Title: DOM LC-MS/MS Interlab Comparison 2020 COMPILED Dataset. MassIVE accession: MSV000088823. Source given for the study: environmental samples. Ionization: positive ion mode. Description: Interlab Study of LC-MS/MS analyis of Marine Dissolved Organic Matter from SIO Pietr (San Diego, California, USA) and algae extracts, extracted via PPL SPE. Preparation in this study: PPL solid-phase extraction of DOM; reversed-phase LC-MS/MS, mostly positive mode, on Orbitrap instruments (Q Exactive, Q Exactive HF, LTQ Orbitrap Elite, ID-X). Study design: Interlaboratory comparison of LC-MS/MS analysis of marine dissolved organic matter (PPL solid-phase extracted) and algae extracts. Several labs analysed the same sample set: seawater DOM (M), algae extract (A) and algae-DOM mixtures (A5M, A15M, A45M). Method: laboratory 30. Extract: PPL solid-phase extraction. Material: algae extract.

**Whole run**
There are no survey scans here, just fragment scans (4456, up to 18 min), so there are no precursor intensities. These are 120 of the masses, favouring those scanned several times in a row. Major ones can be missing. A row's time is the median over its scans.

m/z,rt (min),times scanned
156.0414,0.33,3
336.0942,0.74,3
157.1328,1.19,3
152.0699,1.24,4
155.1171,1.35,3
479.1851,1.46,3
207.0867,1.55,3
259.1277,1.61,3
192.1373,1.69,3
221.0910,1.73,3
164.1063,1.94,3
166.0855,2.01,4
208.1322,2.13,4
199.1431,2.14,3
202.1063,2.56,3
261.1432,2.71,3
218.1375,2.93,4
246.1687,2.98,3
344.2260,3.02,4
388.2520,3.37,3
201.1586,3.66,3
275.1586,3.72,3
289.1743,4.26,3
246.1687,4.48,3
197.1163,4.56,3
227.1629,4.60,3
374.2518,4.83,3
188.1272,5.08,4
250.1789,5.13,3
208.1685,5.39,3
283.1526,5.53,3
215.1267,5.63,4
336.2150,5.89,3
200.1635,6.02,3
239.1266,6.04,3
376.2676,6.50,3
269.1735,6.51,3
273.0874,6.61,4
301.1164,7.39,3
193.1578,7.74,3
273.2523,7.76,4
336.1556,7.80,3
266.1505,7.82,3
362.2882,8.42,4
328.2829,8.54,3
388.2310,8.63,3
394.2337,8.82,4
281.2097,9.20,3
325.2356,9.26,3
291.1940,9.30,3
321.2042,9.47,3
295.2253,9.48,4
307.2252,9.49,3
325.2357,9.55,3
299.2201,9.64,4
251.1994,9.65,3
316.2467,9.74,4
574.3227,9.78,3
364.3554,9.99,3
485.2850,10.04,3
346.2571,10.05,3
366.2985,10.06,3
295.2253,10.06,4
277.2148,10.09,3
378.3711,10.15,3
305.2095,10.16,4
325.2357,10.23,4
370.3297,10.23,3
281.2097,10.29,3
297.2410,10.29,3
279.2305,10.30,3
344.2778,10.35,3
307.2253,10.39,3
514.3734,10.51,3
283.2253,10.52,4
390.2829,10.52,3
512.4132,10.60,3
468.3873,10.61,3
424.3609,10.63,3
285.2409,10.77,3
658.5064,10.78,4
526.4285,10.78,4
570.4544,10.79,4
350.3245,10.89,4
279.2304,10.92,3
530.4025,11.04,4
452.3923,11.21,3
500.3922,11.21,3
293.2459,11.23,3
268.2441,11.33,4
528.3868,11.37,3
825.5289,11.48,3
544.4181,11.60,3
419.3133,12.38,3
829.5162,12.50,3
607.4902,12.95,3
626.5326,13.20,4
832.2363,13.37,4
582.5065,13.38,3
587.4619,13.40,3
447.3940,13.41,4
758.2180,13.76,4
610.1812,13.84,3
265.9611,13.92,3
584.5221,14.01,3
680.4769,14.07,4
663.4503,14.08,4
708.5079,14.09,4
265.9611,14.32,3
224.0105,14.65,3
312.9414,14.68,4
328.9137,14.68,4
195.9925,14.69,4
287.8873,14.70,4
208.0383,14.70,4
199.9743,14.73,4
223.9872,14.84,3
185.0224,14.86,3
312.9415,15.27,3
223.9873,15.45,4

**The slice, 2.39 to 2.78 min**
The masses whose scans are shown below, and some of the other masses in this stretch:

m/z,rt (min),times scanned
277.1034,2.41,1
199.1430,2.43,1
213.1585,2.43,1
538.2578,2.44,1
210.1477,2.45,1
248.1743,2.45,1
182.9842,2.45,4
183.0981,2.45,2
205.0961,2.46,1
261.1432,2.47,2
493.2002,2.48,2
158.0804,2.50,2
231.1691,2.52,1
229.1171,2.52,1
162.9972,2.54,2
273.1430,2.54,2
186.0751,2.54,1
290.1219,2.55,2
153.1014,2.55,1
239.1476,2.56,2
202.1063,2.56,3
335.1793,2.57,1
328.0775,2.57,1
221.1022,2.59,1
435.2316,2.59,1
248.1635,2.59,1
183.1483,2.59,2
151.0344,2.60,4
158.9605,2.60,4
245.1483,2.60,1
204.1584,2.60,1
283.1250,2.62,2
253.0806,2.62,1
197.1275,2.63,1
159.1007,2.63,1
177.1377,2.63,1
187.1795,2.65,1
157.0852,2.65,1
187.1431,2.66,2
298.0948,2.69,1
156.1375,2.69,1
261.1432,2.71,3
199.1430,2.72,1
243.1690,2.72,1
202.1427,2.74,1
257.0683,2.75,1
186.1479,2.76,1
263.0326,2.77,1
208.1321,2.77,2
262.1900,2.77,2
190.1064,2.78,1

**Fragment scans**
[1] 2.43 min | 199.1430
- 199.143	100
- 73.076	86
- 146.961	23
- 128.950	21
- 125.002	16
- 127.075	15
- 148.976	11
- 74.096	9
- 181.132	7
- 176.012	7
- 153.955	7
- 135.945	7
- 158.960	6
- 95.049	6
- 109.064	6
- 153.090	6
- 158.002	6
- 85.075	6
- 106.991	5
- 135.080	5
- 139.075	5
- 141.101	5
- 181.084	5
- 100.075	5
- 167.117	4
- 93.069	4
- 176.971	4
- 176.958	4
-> Best ion formula, uncertain: C10H19N2O2+. (p = 0.83).
Annotated peaks: 73.076: C3H9N2+ (loss of C7H10O2) | 74.096: C4H12N+ (loss of C6H7NO2) | 85.075: C4H9N2+ (loss of C6H10O2) | 93.069: C7H9+ (loss of C3H10N2O2) | 95.049: C6H7O+ (loss of C4H12N2O) | 100.075: C5H10NO+ (loss of C5H9NO) | 109.064: C7H9O+ (loss of C3H10N2O) | 127.075: C7H11O2+ (loss of C3H8N2) | 135.080: C9H11O+ | 139.075: C8H11O2+ (loss of C2H8N2) | 141.101: C7H13N2O+ (loss of C3H6O) | 153.090: C9H13O2+ (loss of CH6N2) | 167.117: C9H15N2O+ (loss of CH4O) | 181.132: C10H17N2O+ (loss of H2O) | 199.143: precursor

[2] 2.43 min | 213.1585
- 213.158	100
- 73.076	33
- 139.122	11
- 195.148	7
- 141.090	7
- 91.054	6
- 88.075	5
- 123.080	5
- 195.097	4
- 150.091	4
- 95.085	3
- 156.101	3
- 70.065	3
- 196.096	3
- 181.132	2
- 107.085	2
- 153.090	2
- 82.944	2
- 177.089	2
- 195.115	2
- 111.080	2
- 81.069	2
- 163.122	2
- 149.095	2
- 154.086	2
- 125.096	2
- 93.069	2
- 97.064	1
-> The ion is C11H21N2O2+. (p = 0.95).
Annotated peaks: 70.065: C4H8N+ (loss of C7H13NO2) | 73.076: C3H9N2+ (loss of C8H12O2) | 81.069: C6H9+ (loss of C5H12N2O2) | 88.075: C4H10NO+ (loss of C7H11NO) | 91.054: C7H7+ | 93.069: C7H9+ (loss of C4H12N2O2) | 95.085: C7H11+ (loss of C4H10N2O2) | 97.064: C6H9O+ (loss of C5H12N2O) | 107.085: C8H11+ (loss of C3H10N2O2) | 111.080: C7H11O+ (loss of C4H10N2O) | 123.080: C8H11O+ (loss of C3H10N2O) | 125.096: C8H13O+ (loss of C3H8N2O) | 139.122: C8H15N2+ (loss of C3H6O2) | 141.090: C8H13O2+ (loss of C3H8N2) | 149.095: C10H13O+ | 150.091: C9H12NO+ | 153.090: C9H13O2+ (loss of C2H8N2) | 154.086: C8H12NO2+ (loss of C3H9N) | 156.101: C8H14NO2+ (loss of C3H7N) | 163.122: C10H15N2+ | 181.132: C10H17N2O+ (loss of CH4O) | 195.148: C11H19N2O+ (loss of H2O) | 213.158: precursor

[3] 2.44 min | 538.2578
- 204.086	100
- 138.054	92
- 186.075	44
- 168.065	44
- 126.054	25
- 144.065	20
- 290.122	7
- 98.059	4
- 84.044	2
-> Best ion formula, uncertain: C22H40N3O12+. Another ion of the same compound would help confirm this. (p = 0.62).
Annotated peaks: 126.054: C6H8NO2+ | 138.054: C7H8NO2+ | 144.065: C6H10NO3+ | 168.065: C8H10NO3+ | 186.075: C8H12NO4+ | 204.086: C8H14NO5+ | 290.122: C12H20NO7+

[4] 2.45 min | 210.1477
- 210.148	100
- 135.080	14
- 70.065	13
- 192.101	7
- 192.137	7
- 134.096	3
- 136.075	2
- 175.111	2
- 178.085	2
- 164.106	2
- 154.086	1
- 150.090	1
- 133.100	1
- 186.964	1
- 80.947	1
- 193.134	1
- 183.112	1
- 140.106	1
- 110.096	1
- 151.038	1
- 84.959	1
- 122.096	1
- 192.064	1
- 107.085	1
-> The ion is C12H20NO2+. (p = 0.99).
Annotated peaks: 70.065: C4H8N+ (loss of C8H12O2) | 110.096: C7H12N+ (loss of C5H8O2) | 122.096: C8H12N+ (loss of C4H8O2) | 133.100: C10H13+ (loss of C2H7NO2) | 134.096: C9H12N+ (loss of C3H8O2) | 135.080: C9H11O+ (loss of C3H9NO) | 136.075: C8H10NO+ (loss of C4H10O) | 140.106: C8H14NO+ (loss of C4H6O) | 150.090: C9H12NO+ (loss of C3H8O) | 154.086: C8H12NO2+ (loss of C4H8) | 164.106: C10H14NO+ (loss of C2H6O) | 175.111: C12H15O+ (loss of H2O + NH3) | 192.137: C12H18NO+ (loss of H2O) | 210.148: precursor

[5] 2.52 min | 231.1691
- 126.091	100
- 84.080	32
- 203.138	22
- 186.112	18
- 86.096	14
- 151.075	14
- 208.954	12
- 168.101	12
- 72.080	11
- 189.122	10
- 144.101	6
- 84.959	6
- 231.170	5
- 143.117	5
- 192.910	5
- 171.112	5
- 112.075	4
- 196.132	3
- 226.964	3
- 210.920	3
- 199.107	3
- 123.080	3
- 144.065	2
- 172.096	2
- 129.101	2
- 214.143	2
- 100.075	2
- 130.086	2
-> Likely formula C11H22N2O3 ([M+H]+, ion C11H23N2O3+). (p = 0.84).
Annotated peaks: 72.080: C4H10N+ (loss of C7H13NO3) | 84.080: C5H10N+ (loss of C6H13NO3) | 86.096: C5H12N+ (loss of C6H11NO3) | 112.075: C6H10NO+ (loss of C5H13NO2) | 126.091: C7H12NO+ (loss of C4H11NO2) | 143.117: C7H15N2O+ (loss of C4H8O2) | 144.101: C7H14NO2+ (loss of C4H9NO) | 168.101: C9H14NO2+ | 171.112: C8H15N2O2+ (loss of C3H8O) | 186.112: C9H16NO3+ (loss of C2H7N) | 189.122: C8H17N2O3+ (loss of C3H6) | 203.138: C9H19N2O3+ (loss of C2H4) | 231.170: precursor

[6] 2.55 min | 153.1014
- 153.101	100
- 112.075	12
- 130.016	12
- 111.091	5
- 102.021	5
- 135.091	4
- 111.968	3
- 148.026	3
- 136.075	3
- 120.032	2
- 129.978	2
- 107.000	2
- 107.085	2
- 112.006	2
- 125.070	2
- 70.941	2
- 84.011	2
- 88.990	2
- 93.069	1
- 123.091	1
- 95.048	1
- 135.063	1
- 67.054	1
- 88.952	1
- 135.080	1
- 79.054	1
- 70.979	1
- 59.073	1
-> Best ion formula, uncertain: C8H13N2O+.

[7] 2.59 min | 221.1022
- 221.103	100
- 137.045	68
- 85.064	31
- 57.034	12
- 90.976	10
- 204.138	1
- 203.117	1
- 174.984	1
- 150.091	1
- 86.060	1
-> Best ion formula, uncertain: C10H13N4O2+. (p = 0.84).
Annotated peaks: 57.034: C3H5O+ (loss of C7H8N4O) | 85.064: C5H9O+ (loss of C5H4N4O) | 137.045: C5H5N4O+ (loss of C5H8O) | 221.103: precursor

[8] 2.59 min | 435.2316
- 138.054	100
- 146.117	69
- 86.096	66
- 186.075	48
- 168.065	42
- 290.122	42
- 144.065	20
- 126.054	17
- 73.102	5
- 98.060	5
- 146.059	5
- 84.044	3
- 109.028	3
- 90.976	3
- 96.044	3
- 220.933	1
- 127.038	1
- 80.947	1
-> Likely formula C19H34N2O9 ([M+H]+, ion C19H35N2O9+). (p = 0.95).
Annotated peaks: 73.102: C5H13+ | 86.096: C5H12N+ | 98.060: C5H8NO+ | 126.054: C6H8NO2+ | 138.054: C7H8NO2+ | 144.065: C6H10NO3+ | 146.059: C9H8NO+ | 146.117: C7H16NO2+ | 168.065: C8H10NO3+ | 186.075: C8H12NO4+ | 290.122: C12H20NO7+ (loss of C7H15NO2)

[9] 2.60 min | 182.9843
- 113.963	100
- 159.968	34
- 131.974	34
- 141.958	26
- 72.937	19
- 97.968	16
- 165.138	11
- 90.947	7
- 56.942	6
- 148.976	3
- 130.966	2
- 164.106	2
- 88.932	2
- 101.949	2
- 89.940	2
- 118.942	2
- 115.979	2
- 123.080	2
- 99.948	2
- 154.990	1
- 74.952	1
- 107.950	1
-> Reads as inorganic or metal-containing ion. (p = 0.80)

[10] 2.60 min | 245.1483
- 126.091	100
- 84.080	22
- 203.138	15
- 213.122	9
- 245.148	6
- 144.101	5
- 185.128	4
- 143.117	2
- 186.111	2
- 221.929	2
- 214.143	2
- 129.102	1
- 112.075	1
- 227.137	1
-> Likely formula C11H20N2O4 ([M+H]+, ion C11H21N2O4+). (p = 0.90).
Candidates for C11H20N2O4 [M+H]+, with the chance of each: 15% methyl (2S)-2,6-diacetamidohexanoate, COC(=O)C(CCCCNC(C)=O)NC(C)=O (in silico) | 85% not listed
Annotated peaks: 84.080: C5H10N+ (loss of C6H11NO4) | 126.091: C7H12NO+ (loss of C4H9NO3) | 144.101: C7H14NO2+ (loss of C4H7NO2) | 203.138: C9H19N2O3+ (loss of C2H2O) | 213.122: C10H17N2O3+ (loss of CH4O) | 245.148: precursor

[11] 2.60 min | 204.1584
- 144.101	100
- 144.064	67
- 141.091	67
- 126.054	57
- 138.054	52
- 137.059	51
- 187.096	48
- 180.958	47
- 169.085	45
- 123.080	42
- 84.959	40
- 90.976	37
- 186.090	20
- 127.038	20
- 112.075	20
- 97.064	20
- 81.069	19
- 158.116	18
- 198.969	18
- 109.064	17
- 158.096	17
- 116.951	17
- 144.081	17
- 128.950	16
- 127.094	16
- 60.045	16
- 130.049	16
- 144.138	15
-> Best ion formula, uncertain: C10H22NO3+.

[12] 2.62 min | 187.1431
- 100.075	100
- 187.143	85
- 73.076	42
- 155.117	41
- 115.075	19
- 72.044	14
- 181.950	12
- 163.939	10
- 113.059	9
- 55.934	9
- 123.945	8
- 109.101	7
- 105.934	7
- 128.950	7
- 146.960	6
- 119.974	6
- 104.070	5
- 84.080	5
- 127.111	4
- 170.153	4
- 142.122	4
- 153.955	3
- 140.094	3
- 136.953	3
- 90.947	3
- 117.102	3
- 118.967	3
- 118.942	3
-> Likely formula C9H18N2O2 ([M+H]+, ion C9H19N2O2+). (p = 0.83).
Annotated peaks: 72.044: C3H6NO+ (loss of C6H13NO) | 73.076: C3H9N2+ (loss of C6H10O2) | 84.080: C5H10N+ (loss of C4H9NO2) | 100.075: C5H10NO+ (loss of C4H9NO) | 104.070: C4H10NO2+ (loss of C5H9N) | 109.101: C8H13+ (loss of CH6N2O2) | 113.059: C6H9O2+ (loss of C3H10N2) | 115.075: C6H11O2+ (loss of C3H8N2) | 127.111: C8H15O+ (loss of CH4N2O) | 155.117: C8H15N2O+ (loss of CH4O) | 187.143: precursor

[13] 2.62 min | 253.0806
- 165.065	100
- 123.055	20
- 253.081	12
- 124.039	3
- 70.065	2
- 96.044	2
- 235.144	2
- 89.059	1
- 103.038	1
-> The ion is C11H13N2O5+. (p = 0.94).
Annotated peaks: 123.055: C6H7N2O+ (loss of C5H6O4) | 165.065: C8H9N2O2+ (loss of C3H4O3) | 253.081: precursor

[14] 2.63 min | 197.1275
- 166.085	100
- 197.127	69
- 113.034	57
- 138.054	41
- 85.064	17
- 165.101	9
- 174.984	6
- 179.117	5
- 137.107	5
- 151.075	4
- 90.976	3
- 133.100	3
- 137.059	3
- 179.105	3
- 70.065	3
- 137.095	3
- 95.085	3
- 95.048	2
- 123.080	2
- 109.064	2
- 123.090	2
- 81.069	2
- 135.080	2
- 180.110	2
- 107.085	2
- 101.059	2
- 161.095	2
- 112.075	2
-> The ion is C10H17N2O2+. (p = 1.00).
Annotated peaks: 85.064: C5H9O+ (loss of C5H8N2O) | 113.034: C4H5N2O2+ (loss of C6H12) | 137.107: C8H13N2+ (loss of C2H4O2) | 138.054: C7H8NO2+ (loss of C3H9N) | 165.101: C9H13N2O+ (loss of CH4O) | 166.085: C9H12NO2+ (loss of CH5N) | 179.117: C10H15N2O+ (loss of H2O) | 197.127: precursor

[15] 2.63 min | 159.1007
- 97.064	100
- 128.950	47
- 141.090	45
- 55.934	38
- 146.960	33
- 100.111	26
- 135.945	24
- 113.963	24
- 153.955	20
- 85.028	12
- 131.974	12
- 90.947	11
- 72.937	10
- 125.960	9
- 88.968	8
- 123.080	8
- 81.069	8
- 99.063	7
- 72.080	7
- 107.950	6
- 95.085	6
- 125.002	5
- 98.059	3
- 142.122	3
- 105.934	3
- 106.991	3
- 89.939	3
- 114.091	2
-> The ion is C8H15O3+. Much of the strong signal is not assigned to this ion.

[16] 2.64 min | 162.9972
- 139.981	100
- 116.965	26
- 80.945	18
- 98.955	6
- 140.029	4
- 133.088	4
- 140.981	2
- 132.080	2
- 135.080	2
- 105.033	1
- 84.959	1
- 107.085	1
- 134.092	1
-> Reads as inorganic or metal-containing ion. (p = 0.80)

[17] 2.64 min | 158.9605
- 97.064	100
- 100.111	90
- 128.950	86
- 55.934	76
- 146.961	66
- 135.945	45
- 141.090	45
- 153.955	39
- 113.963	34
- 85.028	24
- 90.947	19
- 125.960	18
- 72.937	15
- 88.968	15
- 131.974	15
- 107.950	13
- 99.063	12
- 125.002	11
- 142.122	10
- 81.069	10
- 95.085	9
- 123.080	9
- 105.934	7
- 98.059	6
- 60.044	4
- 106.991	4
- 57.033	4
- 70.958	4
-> Reads as inorganic or metal-containing ion. (p = 0.80)

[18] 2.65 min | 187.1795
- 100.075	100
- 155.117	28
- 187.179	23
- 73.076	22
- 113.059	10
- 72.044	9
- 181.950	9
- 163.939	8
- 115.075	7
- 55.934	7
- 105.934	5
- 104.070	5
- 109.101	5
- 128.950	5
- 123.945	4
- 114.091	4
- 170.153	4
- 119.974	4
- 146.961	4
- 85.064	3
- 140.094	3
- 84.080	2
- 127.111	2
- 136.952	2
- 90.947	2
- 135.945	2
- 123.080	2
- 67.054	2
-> Likely formula C10H22N2O ([M+H]+, ion C10H23N2O+). (p = 0.95).
Annotated peaks: 72.044: C3H6NO+ (loss of C7H17N) | 73.076: C3H9N2+ (loss of C7H14O) | 100.075: C5H10NO+ (loss of C5H13N) | 109.101: C8H13+ | 114.091: C6H12NO+ (loss of C4H11N) | 170.153: C10H20NO+ (loss of NH3) | 187.179: precursor

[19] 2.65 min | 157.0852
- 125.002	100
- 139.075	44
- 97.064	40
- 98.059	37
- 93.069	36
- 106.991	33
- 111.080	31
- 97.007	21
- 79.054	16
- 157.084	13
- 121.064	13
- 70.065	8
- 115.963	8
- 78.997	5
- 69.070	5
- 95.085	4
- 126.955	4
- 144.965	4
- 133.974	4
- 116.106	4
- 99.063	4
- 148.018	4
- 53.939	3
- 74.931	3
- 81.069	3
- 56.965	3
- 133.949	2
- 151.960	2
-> Best ion formula, uncertain: C8H13O3+.

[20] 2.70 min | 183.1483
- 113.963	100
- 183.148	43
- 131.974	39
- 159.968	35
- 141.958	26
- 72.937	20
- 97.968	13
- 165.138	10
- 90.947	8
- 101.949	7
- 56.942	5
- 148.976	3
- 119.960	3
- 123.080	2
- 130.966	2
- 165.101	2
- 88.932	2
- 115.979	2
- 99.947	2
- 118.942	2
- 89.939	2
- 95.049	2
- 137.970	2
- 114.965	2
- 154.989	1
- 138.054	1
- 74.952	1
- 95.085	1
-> Reads as inorganic or metal-containing ion. (p = 0.80)

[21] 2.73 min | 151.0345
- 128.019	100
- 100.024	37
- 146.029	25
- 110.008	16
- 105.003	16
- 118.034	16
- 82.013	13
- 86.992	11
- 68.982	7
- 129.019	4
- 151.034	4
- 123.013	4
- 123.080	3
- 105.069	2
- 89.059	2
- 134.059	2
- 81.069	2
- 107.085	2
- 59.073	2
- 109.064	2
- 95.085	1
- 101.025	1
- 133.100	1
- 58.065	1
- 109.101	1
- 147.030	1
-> Reads as magnesium adduct ion (MgC5H7N2O2+). (p = 0.79)

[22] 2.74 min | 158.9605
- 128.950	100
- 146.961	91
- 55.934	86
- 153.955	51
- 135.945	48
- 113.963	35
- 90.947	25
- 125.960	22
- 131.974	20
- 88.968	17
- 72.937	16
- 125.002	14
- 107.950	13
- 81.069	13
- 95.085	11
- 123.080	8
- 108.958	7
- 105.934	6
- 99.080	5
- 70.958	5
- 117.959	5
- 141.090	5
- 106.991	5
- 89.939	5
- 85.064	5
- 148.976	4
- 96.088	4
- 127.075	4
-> Reads as inorganic or metal-containing ion. (p = 0.80)

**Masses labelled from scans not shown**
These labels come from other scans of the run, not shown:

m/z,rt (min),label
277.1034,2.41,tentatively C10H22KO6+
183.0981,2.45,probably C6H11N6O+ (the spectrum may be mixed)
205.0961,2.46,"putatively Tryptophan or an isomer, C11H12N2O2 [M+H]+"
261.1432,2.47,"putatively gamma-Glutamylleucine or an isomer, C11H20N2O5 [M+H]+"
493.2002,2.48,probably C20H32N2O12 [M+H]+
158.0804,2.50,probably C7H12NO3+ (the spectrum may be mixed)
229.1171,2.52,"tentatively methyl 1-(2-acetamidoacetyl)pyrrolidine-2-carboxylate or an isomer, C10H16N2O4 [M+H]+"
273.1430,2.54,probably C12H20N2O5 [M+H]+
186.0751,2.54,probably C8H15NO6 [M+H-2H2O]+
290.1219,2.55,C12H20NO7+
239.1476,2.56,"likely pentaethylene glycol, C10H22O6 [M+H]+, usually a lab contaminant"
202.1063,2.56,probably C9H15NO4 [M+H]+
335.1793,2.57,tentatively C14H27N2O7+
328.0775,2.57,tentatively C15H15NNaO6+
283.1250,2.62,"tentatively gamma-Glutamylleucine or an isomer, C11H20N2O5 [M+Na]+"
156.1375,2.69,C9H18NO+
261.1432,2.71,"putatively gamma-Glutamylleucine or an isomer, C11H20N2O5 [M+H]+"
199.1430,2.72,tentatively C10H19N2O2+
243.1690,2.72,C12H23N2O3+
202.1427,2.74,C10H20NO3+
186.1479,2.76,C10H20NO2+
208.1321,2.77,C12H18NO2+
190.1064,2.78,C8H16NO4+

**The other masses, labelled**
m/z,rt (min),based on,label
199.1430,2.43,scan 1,tentatively C10H19N2O2+
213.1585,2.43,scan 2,C11H21N2O2+
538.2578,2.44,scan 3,tentatively C22H40N3O12+
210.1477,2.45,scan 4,C12H20NO2+
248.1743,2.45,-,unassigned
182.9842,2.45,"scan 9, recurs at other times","probably an inorganic or metal-containing ion (perhaps background, or a peak's tail)"
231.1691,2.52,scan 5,probably C11H22N2O3 [M+H]+
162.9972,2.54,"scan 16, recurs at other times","probably an inorganic or metal-containing ion (perhaps background, or a peak's tail)"
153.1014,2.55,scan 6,tentatively C8H13N2O+
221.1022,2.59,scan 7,tentatively C10H13N4O2+
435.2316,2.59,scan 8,probably C19H34N2O9 [M+H]+
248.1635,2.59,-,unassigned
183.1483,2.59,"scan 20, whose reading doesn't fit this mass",unassigned
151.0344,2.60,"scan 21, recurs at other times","probably a magnesium adduct ion (perhaps background, or a peak's tail)"
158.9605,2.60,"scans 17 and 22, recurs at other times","probably an inorganic or metal-containing ion (perhaps background, or a peak's tail)"
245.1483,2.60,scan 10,probably C11H20N2O4 [M+H]+
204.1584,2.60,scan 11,tentatively C10H22NO3+
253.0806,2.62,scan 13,C11H13N2O5+
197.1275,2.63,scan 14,C10H17N2O2+
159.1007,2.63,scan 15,probably C8H15O3+ (the spectrum may be mixed)
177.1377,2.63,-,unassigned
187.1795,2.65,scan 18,probably C10H22N2O [M+H]+
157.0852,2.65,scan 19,tentatively C8H13O3+
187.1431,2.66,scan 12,probably C9H18N2O2 [M+H]+
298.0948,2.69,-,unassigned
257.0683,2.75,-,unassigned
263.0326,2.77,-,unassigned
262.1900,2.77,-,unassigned